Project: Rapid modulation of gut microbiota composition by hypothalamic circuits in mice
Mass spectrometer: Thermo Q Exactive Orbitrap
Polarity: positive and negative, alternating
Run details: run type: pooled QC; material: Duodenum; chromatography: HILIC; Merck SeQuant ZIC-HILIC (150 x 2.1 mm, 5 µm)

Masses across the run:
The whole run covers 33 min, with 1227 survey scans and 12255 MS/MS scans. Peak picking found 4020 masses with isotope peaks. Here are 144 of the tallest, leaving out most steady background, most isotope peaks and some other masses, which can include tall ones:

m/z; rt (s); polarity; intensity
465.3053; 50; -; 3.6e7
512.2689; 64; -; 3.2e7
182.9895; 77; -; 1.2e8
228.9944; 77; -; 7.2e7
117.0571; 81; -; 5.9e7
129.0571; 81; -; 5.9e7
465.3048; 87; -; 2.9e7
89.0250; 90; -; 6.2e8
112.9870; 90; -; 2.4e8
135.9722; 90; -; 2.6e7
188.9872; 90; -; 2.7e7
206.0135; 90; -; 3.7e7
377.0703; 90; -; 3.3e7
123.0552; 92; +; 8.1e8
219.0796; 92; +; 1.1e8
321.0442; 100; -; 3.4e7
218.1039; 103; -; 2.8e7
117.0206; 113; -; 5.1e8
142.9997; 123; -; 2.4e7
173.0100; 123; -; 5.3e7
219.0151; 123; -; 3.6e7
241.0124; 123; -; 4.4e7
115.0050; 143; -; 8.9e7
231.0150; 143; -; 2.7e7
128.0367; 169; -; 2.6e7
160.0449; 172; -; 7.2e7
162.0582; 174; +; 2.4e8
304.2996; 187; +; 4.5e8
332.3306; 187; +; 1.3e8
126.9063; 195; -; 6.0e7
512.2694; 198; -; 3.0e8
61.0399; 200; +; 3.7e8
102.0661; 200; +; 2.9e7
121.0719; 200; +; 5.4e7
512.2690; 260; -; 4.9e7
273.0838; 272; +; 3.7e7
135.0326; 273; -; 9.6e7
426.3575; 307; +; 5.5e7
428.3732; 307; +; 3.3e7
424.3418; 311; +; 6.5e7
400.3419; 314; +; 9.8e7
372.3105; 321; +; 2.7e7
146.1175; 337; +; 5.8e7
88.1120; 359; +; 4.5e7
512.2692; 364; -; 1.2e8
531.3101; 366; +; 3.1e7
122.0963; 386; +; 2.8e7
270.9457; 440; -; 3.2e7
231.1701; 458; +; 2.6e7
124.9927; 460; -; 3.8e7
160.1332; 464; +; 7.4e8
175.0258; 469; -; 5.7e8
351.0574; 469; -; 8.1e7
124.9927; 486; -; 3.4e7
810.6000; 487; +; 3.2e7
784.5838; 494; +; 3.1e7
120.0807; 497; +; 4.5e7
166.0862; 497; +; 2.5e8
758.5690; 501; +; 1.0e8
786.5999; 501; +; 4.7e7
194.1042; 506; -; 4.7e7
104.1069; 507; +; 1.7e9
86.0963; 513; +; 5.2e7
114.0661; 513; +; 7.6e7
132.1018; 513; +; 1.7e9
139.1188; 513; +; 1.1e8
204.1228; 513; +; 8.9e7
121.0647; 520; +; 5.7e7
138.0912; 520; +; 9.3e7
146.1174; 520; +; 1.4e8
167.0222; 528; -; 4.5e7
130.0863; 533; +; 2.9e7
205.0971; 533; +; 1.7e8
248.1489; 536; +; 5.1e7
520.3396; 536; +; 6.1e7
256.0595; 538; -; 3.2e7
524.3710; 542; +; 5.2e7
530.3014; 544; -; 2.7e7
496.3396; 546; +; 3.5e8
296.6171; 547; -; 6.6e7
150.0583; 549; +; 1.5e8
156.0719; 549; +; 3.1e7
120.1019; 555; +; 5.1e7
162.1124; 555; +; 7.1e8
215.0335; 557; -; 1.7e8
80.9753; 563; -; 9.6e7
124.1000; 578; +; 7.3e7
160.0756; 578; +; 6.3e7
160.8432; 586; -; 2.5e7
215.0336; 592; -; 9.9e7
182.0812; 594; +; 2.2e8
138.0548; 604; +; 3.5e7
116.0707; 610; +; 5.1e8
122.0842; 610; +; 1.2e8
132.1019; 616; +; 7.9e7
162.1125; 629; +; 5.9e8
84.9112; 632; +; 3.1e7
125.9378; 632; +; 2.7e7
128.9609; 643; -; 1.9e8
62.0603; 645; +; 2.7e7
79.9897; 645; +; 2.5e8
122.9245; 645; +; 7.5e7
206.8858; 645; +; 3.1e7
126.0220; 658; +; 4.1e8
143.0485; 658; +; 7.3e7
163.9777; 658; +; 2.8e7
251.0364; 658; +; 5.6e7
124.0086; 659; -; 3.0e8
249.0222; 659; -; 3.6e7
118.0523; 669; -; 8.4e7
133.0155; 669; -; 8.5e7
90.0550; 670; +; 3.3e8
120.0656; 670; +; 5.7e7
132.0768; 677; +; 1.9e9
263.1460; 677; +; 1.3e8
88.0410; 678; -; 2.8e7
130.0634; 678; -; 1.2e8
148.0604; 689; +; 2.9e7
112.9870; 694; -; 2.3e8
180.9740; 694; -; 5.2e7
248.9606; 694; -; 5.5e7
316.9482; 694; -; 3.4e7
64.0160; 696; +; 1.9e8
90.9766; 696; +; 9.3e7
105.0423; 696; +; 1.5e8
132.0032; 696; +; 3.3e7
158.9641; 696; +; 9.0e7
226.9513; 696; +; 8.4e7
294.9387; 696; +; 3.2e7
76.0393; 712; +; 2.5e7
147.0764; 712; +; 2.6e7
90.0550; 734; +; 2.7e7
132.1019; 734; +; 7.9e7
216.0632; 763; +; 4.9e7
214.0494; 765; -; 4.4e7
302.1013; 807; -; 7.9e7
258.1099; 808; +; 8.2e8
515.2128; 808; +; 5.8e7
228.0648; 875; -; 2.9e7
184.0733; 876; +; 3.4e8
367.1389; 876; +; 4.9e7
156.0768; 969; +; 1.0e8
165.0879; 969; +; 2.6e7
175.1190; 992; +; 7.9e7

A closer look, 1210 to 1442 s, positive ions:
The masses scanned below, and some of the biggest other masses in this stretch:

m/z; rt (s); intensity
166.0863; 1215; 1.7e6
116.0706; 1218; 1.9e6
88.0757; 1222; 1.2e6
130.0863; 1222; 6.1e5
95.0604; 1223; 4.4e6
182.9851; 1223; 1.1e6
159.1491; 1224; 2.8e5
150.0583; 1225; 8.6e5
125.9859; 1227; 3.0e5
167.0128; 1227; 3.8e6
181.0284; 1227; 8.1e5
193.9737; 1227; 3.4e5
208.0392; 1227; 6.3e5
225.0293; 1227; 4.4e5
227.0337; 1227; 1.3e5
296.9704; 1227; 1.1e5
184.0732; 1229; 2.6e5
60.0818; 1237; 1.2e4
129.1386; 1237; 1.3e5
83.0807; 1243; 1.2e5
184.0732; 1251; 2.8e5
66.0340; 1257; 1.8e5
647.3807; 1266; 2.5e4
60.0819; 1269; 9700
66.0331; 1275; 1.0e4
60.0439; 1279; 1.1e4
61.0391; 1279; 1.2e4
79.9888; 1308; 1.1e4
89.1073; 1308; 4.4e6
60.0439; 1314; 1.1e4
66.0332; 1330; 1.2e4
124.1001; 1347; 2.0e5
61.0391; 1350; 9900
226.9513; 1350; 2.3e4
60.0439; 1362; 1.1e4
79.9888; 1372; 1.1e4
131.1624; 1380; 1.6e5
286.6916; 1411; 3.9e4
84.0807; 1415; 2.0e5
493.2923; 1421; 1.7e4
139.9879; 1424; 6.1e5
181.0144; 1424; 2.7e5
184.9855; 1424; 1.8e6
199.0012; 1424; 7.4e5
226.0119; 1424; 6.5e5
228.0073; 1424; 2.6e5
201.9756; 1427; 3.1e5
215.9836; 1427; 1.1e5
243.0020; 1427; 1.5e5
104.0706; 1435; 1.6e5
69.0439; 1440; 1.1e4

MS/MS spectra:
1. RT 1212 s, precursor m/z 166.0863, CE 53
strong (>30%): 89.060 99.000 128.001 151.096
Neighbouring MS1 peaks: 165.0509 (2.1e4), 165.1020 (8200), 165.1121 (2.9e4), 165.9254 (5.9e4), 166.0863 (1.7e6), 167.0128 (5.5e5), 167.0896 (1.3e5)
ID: Composition C9H12NO2+; not identified further. Some main peaks are unassigned, so the spectrum may be mixed.

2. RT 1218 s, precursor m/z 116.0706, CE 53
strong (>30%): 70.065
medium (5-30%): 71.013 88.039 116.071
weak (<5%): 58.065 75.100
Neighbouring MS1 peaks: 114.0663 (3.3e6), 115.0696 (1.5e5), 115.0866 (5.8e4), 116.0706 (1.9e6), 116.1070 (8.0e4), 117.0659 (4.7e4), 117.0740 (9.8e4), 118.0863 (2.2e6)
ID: C5H10NO2+; most likely C5H9NO2 as [M+H]+. No structure assigned. (p = 0.88). Likely class: Carboxylic acids and derivatives.
Structure candidates for C5H9NO2 [M+H]+, most likely first: Proline, O=C(O)C1CCCN1 (0.41); not listed (0.59)
Assigned peaks: 70.065 = C4H8N+ loss of CH2O2; 71.013 = C3H3O2+ loss of C2H7N; 88.039 = C3H6NO2+ loss of C2H4; 116.071 = C5H10NO2+ (precursor)

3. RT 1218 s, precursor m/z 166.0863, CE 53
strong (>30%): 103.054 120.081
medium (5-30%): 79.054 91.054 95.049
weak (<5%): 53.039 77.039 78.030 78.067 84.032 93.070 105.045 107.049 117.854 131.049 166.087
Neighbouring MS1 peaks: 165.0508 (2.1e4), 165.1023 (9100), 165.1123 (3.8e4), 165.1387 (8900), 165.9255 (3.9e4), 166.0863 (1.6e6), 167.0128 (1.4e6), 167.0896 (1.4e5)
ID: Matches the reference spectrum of Phenylalanine. Formula C9H11NO2, ion [M+H]+, structure NC(Cc1ccccc1)C(=O)O.
Assigned peaks: 53.039 = C4H5+ loss of C5H7NO2; 79.054 = C6H7+ (piece *c1ccccc1); 91.054 = C7H7+ benzyl/tropylium; 93.070 = C7H9+ (piece *Cc1ccccc1); 95.049 = C6H7O+ loss of C3H5NO; 103.054 = C8H7+ loss of CH5NO2; 107.049 = C7H7O+ loss of C2H5NO; 120.081 = C8H10N+ phenylalanine immonium; 166.087 = C9H12NO2+ (precursor)

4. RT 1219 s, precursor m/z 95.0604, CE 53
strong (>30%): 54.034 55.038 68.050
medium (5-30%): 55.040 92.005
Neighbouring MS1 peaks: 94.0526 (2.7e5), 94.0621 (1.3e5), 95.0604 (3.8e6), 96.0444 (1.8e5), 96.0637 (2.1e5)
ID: Composition C5H7N2+; not identified further. Possibly formed in the source. (p = 1.00).
Assigned peaks: 54.034 = C3H4N+ loss of C2H3N; 68.050 = C4H6N+ loss of HCN

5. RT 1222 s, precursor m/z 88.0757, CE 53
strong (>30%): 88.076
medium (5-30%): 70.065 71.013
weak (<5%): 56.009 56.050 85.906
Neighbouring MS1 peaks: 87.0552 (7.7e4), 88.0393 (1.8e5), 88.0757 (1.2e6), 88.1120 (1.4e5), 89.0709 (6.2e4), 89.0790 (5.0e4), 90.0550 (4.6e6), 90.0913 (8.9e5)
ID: C4H10NO+; most likely C4H9NO as [M+H]+. No structure assigned. (p = 0.96).
Structure candidates for C4H9NO [M+H]+, most likely first: 2-(1-Aziridinyl)ethanol, OCCN1CC1 (0.29); Morpholine, C1COCCN1 (0.09); N-butan-2-ylidenehydroxylamine, CCC(C)=NO (0.08); butanal oxime, CCCC=NO (0.08); not listed (0.46)
Assigned peaks: 56.050 = C3H6N+ loss of CH4O; 70.065 = C4H8N+ loss of H2O; 88.076 = C4H10NO+ (precursor)

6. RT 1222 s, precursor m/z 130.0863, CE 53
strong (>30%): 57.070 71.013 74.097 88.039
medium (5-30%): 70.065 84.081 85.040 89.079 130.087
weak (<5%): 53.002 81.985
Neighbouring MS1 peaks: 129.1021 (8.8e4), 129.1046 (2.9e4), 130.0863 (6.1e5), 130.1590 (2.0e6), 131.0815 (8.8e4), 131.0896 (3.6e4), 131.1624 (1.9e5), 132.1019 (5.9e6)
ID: C6H12NO2+; most likely C6H11NO2 as [M+H]+. No structure assigned. (p = 0.93).
Structure candidates for C6H11NO2 [M+H]+, most likely first: CC(C)NC(=O)C=CO (in silico) (0.09); 3-propoxyprop-2-enamide, CCCOC=CC(N)=O (0.03); 3-hydroxy-N-propylprop-2-enamide, CCCNC(=O)C=CO (0.03); not listed (0.85)
Assigned peaks: 53.002 = C3HO+; 57.070 = C4H9+ loss of C2H3NO2; 70.065 = C4H8N+ loss of C2H4O2; 71.013 = C3H3O2+ loss of C3H9N; 74.097 = C4H12N+ loss of C2O2; 84.081 = C5H10N+ loss of CH2O2; 88.039 = C3H6NO2+ loss of C3H6; 130.087 = C6H12NO2+ (precursor)

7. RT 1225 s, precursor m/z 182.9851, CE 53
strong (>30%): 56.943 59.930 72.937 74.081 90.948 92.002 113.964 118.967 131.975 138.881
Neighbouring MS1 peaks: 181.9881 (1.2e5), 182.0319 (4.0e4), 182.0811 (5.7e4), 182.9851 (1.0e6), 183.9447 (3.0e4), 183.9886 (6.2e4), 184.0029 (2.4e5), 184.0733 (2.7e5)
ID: Reads as inorganic or metal-containing ion. (p = 0.80)

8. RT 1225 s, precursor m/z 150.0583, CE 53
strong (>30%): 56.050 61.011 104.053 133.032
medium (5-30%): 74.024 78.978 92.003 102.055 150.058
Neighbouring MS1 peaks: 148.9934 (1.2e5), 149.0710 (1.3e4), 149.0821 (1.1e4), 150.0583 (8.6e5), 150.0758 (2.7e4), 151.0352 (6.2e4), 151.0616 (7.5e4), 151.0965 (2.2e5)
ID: Neutral formula C5H11NO2S ([M+H]+); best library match Methionine, SMILES CSCCC(N)C(=O)O.
Assigned peaks: 56.050 = C3H6N+ loss of C2H6O2S; 61.011 = C2H5S+ loss of C3H7NO2; 102.055 = C4H8NO2+ loss of CH4S; 104.053 = C4H10NS+ loss of CH2O2; 133.032 = C5H9O2S+ loss of NH3; 150.058 = C5H12NO2S+ (precursor)

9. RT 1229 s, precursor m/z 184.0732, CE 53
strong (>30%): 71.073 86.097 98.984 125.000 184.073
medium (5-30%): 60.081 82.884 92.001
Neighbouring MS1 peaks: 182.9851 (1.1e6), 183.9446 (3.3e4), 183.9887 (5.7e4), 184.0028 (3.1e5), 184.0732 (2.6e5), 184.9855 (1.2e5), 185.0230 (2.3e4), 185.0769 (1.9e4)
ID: Best structure, with high confidence: Phosphocholine, C[N+](C)(C)CCOP(=O)([O-])O (C5H15NO4P, [M]+). (p = 0.95).
Structure candidates for C5H14NO4P [M]+, most likely first: Phosphocholine, C[N+](C)(C)CCOP(=O)([O-])O (0.95); not listed (0.05)
Assigned peaks: 60.081 = C3H10N+ protonated trimethylamine; 86.097 = C5H12N+ loss of H3PO4; 98.984 = H4O4P+ loss of C5H11N; 125.000 = C2H6O4P+ loss of C3H9N; 184.073 = C5H15NO4P+ (precursor)

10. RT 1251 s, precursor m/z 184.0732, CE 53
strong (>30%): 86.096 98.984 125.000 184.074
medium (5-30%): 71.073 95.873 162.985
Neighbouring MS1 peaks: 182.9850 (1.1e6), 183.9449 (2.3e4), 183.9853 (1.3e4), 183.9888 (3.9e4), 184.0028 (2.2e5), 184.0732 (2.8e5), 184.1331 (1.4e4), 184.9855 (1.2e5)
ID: Best structure, with high confidence: Phosphocholine, C[N+](C)(C)CCOP(=O)([O-])O (C5H15NO4P, [M]+). (p = 0.93).
Structure candidates for C5H14NO4P [M]+, most likely first: Phosphocholine, C[N+](C)(C)CCOP(=O)([O-])O (0.93); not listed (0.07)
Assigned peaks: 86.096 = C5H12N+ loss of H3PO4; 98.984 = H4O4P+ loss of C5H11N; 125.000 = C2H6O4P+ loss of C3H9N; 184.074 = C5H15NO4P+ (precursor)

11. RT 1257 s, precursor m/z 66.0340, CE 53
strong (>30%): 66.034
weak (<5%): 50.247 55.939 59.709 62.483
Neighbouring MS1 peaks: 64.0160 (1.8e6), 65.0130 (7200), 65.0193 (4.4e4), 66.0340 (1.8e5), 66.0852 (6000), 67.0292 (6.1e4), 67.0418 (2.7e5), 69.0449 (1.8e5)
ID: Tentative composition C4H4N+. This ion alone may not settle the call.

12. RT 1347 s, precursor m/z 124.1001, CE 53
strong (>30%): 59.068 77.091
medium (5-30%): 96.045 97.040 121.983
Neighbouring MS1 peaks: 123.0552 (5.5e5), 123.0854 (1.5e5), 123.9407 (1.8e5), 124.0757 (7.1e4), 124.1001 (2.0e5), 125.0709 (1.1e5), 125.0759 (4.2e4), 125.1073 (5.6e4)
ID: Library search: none. No confident formula. The spectrum may be mixed.

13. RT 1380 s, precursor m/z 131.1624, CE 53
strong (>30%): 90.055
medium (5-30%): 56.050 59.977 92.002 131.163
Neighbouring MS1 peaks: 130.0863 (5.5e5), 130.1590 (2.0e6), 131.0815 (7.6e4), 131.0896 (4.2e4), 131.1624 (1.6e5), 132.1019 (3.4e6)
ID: Tentative composition C8H20N+. What was isolated is the M+1 isotope of that ion. The spectrum may be mixed.

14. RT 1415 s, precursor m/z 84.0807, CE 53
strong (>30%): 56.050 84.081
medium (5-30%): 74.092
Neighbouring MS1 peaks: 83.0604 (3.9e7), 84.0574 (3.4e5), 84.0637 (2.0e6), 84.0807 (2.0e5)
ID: Composition C5H10N+; not identified further. (p = 1.00).
Structure candidates for C5H9N [M+H]+, most likely first: Pentanenitrile, CCCCC#N (0.07); 2-Methylbutyronitrile, CCC(C)C#N (0.06); 1-methyl-1-azaspiro[2.2]pentane, CN1CC12CC2 (0.03); not listed (0.84)
Assigned peaks: 56.050 = C3H6N+ loss of C2H4; 84.081 = C5H10N+ (precursor)

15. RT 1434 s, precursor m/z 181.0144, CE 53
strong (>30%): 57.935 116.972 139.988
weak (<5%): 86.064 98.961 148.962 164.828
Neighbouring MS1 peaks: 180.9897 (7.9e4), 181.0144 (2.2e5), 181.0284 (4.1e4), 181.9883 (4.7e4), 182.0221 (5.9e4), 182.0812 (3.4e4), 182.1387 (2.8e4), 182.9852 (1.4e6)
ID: Reads as inorganic or metal-containing ion. (p = 0.80)

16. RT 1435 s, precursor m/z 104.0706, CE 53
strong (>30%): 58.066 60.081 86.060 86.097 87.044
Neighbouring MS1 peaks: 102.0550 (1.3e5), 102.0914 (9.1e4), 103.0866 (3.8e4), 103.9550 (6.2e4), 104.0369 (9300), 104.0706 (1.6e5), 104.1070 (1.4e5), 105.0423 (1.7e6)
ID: Composition C4H10NO2+; not identified further. (p = 1.00) The spectrum may be mixed.
Assigned peaks: 58.066 = C3H8N+ loss of CH2O2; 60.081 = C3H10N+ loss of CO2; 86.060 = C4H8NO+ loss of H2O; 87.044 = C4H7O2+ loss of NH3

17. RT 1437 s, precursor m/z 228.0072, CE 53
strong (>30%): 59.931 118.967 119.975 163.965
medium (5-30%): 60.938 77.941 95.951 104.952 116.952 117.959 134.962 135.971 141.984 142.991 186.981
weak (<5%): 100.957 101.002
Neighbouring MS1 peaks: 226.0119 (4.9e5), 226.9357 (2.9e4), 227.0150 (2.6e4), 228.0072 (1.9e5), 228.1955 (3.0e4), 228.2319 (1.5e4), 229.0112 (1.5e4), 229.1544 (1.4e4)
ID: Reads as inorganic or metal-containing ion. (p = 0.80)

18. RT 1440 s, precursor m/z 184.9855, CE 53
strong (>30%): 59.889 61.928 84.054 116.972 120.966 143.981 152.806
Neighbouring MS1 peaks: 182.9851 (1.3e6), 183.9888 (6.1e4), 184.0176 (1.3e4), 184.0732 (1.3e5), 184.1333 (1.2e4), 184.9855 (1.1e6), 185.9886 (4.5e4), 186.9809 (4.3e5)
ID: Reads as inorganic or metal-containing ion. (p = 0.65)

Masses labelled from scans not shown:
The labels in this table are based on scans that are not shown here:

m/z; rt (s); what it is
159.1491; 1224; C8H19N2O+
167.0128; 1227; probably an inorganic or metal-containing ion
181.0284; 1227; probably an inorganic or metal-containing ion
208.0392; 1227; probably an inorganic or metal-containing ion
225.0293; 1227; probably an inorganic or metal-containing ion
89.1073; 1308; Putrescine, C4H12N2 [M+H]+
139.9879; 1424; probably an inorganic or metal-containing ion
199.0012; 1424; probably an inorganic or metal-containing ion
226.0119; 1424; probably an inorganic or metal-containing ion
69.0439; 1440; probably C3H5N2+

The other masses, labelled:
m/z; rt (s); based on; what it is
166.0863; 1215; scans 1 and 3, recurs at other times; putatively Phenylalanine, C9H11NO2 [M+H]+ (perhaps background, or a peak's tail)
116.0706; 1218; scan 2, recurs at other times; probably C5H9NO2 [M+H]+ (perhaps background, or a peak's tail)
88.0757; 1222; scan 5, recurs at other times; probably C4H9NO [M+H]+ (perhaps background, or a peak's tail)
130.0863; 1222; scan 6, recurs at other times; probably C6H11NO2 [M+H]+ (perhaps background, or a peak's tail)
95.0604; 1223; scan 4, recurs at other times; C5H7N2+ (perhaps background, or a peak's tail)
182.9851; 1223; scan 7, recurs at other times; probably an inorganic or metal-containing ion (perhaps background, or a peak's tail)
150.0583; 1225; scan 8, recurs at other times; putatively Methionine, C5H11NO2S [M+H]+ (perhaps background, or a peak's tail)
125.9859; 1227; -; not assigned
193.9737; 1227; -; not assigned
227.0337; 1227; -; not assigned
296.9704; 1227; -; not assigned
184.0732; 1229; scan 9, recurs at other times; Phosphocholine, C5H15NO4P [M]+ (perhaps background, or a peak's tail)
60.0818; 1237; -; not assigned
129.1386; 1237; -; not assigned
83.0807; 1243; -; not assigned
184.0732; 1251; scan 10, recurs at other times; Phosphocholine, C5H15NO4P [M]+ (perhaps background, or a peak's tail)
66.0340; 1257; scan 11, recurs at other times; tentatively C4H4N+ (perhaps background, or a peak's tail)
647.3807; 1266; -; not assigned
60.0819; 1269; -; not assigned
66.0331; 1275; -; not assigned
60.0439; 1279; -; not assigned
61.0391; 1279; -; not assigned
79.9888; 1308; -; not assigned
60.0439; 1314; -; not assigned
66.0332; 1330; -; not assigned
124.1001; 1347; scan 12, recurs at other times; not assigned (perhaps background, or a peak's tail)
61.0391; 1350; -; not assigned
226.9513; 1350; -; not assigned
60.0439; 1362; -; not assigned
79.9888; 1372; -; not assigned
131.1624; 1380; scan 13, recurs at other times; perhaps an isotope peak of C8H20N+ (perhaps background, or a peak's tail)
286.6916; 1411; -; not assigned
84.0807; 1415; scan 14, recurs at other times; C5H10N+ (perhaps background, or a peak's tail)
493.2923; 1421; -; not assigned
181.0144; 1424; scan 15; probably an inorganic or metal-containing ion
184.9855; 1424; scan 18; probably an inorganic or metal-containing ion
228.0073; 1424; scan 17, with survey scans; probably an isotope peak of 226.0119
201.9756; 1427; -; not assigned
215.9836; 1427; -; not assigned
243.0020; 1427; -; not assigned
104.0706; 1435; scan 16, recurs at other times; C4H10NO2+ (the spectrum may be mixed) (perhaps background, or a peak's tail)